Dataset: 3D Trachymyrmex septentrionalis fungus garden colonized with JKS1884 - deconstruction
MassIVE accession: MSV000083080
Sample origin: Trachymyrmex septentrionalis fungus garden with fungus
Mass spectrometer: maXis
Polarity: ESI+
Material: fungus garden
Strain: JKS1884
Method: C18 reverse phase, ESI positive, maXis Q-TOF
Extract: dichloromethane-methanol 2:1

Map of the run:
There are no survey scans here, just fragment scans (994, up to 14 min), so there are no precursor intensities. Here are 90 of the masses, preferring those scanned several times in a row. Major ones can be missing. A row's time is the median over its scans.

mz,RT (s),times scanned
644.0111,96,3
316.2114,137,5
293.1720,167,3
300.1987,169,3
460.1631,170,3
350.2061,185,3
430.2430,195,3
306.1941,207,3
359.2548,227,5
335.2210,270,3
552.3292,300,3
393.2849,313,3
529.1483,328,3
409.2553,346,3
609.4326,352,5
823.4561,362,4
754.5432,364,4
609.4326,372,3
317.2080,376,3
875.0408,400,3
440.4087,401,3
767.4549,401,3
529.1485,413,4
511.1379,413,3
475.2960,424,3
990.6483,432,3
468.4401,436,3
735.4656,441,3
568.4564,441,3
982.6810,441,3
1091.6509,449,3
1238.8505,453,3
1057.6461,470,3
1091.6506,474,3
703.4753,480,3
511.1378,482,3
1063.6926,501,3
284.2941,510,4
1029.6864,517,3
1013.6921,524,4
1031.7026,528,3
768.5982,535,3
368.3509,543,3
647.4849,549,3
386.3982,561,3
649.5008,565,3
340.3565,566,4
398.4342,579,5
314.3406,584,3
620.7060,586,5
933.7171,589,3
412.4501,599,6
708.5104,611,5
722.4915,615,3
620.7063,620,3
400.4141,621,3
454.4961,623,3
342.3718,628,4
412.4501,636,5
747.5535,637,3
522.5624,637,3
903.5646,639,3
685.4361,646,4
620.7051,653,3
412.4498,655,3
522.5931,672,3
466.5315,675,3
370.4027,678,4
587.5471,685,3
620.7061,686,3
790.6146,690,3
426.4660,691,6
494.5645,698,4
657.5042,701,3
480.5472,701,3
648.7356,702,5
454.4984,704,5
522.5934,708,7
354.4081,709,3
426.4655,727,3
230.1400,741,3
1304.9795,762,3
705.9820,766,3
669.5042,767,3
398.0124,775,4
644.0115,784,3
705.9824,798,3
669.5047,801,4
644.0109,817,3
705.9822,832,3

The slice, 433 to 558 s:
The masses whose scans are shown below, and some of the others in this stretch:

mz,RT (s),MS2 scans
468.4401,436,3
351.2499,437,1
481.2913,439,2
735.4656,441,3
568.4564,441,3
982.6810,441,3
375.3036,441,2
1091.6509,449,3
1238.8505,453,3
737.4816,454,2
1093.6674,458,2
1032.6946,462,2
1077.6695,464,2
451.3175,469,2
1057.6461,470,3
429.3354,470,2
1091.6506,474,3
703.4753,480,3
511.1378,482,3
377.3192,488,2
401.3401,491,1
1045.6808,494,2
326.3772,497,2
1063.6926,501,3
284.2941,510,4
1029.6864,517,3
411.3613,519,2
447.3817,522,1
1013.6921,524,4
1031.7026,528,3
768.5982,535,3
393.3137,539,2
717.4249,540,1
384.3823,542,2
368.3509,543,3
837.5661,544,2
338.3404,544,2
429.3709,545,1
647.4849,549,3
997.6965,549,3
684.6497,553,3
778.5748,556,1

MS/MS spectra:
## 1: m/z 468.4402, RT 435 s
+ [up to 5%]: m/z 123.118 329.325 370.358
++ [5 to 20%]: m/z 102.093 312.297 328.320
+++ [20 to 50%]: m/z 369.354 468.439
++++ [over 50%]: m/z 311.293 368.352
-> [M+H]+ of C29H57NO3; a weak lead is CCCCCCCCCCCCCCCCCC(=O)OCCN1C(C)(C)CC(O)CC1(C)C or something close to it. Confidence 0.63.
Peak formulas, by exact mass: m/z 468.439 C29H58NO3+ (precursor); m/z 368.352 C23H46NO2+ loss of C6H12O; m/z 328.320 C20H42NO2+ loss of C9H16O; m/z 311.293 C20H39O2+ loss of C9H19NO

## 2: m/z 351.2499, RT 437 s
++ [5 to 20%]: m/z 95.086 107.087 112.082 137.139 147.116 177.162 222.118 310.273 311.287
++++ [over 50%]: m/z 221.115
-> Small ions: 147.116 C11H15+, 95.086 C7H11+. Candidate ion formulas, none certain: C19H36NaO4+, score 0.08. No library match.

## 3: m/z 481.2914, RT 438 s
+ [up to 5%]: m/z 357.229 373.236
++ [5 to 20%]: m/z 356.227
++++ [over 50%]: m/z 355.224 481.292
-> C28H42NaO5+; most likely C28H42O5 as [M+Na]+. No structure assigned. Confidence 0.79.
Peak formulas, by exact mass: m/z 481.292 C28H42NaO5+ (precursor); m/z 355.224 C21H32NaO3+ loss of C7H10O2

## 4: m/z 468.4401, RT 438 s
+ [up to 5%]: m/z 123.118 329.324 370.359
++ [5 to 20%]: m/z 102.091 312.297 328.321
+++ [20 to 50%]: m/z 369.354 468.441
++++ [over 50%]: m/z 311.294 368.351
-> [M+H]+ of C29H57NO3; a weak lead is CCCCCCCCCCCCCCCCCC(=O)OCCN1C(C)(C)CC(O)CC1(C)C or something close to it. Confidence 0.63. Class: Fatty Acyls.
Peak formulas, by exact mass: m/z 468.441 C29H58NO3+ (precursor); m/z 368.351 C23H46NO2+ loss of C6H12O; m/z 328.321 C20H42NO2+ loss of C9H16O; m/z 311.294 C20H39O2+ loss of C9H19NO; m/z 102.091 C5H12NO+

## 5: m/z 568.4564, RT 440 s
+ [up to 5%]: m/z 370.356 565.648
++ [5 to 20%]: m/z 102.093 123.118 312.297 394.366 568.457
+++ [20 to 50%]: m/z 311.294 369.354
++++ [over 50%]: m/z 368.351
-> C33H62NO6+; most likely C33H61NO6 as [M+H]+. No structure assigned. This scan alone may not settle the call. Confidence 0.79.
Possible structures for C33H61NO6 [M+H]+ (probability): CCCCCCCCCCCCCCCCCC(=O)OCCN1C(C)(C)CC(OC(=O)CCC(=O)O)CC1(C)C (in silico) 15%; other 85%
Peak formulas, by exact mass: m/z 568.457 C33H62NO6+ (precursor); m/z 394.366 C25H48NO2+ loss of C8H14O4; m/z 368.351 C23H46NO2+; m/z 311.294 C20H39O2+

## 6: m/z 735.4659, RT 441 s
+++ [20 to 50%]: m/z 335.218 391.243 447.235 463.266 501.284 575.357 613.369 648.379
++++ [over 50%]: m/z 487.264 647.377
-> Tentative composition C39H68NaO11+. Confidence 0.51.
Peak formulas, by exact mass: m/z 647.377 C34H56NaO10+ loss of C5H12O; m/z 575.357 C31H52NaO8+ loss of C8H16O3; m/z 501.284 C27H42NaO7+; m/z 463.266 C24H40NaO7+; m/z 447.235 C23H36NaO7+; m/z 391.243 C30H31+; m/z 335.218 C18H32NaO4+

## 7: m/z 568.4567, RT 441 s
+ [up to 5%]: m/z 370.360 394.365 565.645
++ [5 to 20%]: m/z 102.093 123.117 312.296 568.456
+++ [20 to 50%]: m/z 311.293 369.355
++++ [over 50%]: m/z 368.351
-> C33H62NO6+; most likely C33H61NO6 as [M+H]+. No structure assigned. Confidence 0.88.
Possible structures for C33H61NO6 [M+H]+ (probability): CCCCCCCCCCCCCCCCCC(=O)OCCN1C(C)(C)CC(OC(=O)CCC(=O)O)CC1(C)C (in silico) 22%; other 78%
Peak formulas, by exact mass: m/z 568.456 C33H62NO6+ (precursor); m/z 368.351 C23H46NO2+; m/z 311.293 C20H39O2+; m/z 123.117 C9H15+

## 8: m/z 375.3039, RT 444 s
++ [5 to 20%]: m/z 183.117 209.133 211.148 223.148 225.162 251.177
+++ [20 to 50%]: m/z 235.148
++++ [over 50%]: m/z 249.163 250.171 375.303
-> Tentative composition C28H39+. Possibly formed in the source. Confidence 0.64.
Peak formulas, by exact mass: m/z 375.303 C28H39+ (precursor); m/z 250.171 C19H22+•; m/z 249.163 C19H21+ loss of C9H18; m/z 235.148 C18H19+ loss of C10H20; m/z 223.148 C17H19+ loss of C11H20; m/z 211.148 C16H19+ loss of C12H20; m/z 209.133 C16H17+ loss of C12H22; m/z 183.117 C14H15+ loss of C14H24

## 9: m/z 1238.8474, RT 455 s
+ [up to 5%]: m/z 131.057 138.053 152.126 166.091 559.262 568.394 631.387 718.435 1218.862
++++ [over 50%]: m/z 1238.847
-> Tentative composition C63H113N11NaO12+. Confidence 0.56.
Possible structures for C63H113N11O12 [M+Na]+ (probability): Alisporivir, CC=CCC(C)C(O)C1C(=O)NC(CC)C(=O)N(C)C(C)C(=O)N(CC)C(C(C)C)C(=O)NC(C(C)C)C(=O)N(C)C(CC(C)C)C(=O)NC(C)C(=O)NC(C)C(=O)N(C)C(CC(C)C)C(=O)N(C)C(CC(C)C)C(=O)N(C)C(C(C)C)C(=O)N1C 25%; other 75%

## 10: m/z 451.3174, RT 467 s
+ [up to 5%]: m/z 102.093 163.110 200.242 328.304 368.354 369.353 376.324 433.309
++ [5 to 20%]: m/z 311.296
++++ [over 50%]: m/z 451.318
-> Tentative composition C28H44NaO3+. This ion alone may not settle the call.

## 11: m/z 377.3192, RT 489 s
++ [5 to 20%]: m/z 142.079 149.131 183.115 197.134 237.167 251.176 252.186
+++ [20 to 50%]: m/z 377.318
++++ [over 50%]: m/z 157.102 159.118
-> Tentative composition C28H41+. This scan alone may not settle the call. Confidence 0.90.
Peak formulas, by exact mass: m/z 377.318 C28H41+ (precursor); m/z 159.118 C12H15+; m/z 157.102 C12H13+

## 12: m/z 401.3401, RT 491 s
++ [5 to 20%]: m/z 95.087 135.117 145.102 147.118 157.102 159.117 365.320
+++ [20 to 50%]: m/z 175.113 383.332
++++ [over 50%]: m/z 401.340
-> C27H45O2+; most likely C27H44O2 as [M+H]+. No structure assigned. Confidence 0.93.
Peak formulas, by exact mass: m/z 401.340 C27H45O2+ (precursor); m/z 383.332 C27H43O+ loss of H2O; m/z 365.320 C27H41+ loss of 2 H2O; m/z 175.113 C12H15O+; m/z 159.117 C12H15+; m/z 157.102 C12H13+; m/z 147.118 C11H15+; m/z 145.102 C11H13+; m/z 135.117 C10H15+

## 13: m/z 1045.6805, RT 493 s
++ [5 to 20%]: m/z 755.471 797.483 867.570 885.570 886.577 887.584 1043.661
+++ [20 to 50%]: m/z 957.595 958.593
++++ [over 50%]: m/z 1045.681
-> No formula scored well. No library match.

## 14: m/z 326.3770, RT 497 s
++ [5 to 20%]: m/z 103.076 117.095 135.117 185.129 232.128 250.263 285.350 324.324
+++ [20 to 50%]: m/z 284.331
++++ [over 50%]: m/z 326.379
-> Tentative composition C22H48N+.

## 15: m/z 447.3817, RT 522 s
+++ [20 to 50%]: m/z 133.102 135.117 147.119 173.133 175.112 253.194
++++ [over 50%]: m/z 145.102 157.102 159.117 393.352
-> C29H51O3+; most likely C29H50O3 as [M+H]+. No structure assigned. Confidence 0.97. Class: Steroids and steroid derivatives.
Peak formulas, by exact mass: m/z 393.352 C29H45+ loss of 3 H2O; m/z 175.112 C12H15O+; m/z 173.133 C13H17+; m/z 159.117 C12H15+; m/z 157.102 C12H13+; m/z 145.102 C11H13+; m/z 135.117 C10H15+

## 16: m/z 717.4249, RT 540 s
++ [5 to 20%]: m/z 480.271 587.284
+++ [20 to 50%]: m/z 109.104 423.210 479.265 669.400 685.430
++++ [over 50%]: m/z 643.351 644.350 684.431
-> No formula scored well. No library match.

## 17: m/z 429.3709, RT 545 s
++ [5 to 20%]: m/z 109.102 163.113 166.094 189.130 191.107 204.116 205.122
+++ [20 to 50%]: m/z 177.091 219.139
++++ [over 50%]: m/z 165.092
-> The ion is C29H49O2+. Confidence 0.97.
Peak formulas, by exact mass: m/z 219.139 C14H19O2+; m/z 205.122 C13H17O2+; m/z 204.116 C13H16O2+•; m/z 191.107 C12H15O2+; m/z 177.091 C11H13O2+; m/z 165.092 C10H13O2+; m/z 163.113 C11H15O+; m/z 109.102 C8H13+

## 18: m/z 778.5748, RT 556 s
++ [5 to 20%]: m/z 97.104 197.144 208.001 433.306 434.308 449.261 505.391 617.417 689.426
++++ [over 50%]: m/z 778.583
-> Tentative composition C43H81NNaO9+. This scan alone may not settle the call.

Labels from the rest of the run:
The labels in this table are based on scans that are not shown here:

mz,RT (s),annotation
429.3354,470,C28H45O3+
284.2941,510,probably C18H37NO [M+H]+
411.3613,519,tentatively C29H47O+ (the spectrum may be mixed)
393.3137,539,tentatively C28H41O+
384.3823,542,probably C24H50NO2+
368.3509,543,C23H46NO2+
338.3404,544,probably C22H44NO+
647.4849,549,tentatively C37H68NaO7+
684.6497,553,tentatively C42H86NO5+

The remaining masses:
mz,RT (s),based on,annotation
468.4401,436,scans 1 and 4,"tentatively CCCCCCCCCCCCCCCCCC(=O)OCCN1C(C)(C)CC(O)CC1(C)C or an isomer, C29H57NO3 [M+H]+, usually a lab contaminant"
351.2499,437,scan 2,unassigned
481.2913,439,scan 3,probably C28H42O5 [M+Na]+
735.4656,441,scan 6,tentatively C39H68NaO11+
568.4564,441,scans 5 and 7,probably C33H61NO6 [M+H]+
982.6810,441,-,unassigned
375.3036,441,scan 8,tentatively C28H39+
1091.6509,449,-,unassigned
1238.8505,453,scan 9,tentatively C63H113N11NaO12+
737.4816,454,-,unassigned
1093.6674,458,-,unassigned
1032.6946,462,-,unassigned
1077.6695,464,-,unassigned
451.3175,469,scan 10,tentatively C28H44NaO3+
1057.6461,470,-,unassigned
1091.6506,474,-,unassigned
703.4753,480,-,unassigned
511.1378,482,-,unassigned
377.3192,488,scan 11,tentatively C28H41+
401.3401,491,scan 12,probably C27H44O2 [M+H]+
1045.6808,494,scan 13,unassigned
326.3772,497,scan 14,tentatively C22H48N+
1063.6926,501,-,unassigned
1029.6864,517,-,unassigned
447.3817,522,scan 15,probably C29H50O3 [M+H]+
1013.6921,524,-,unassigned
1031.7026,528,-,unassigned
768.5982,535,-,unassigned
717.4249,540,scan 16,unassigned
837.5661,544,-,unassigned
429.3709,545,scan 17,C29H49O2+
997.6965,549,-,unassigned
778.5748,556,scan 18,tentatively C43H81NNaO9+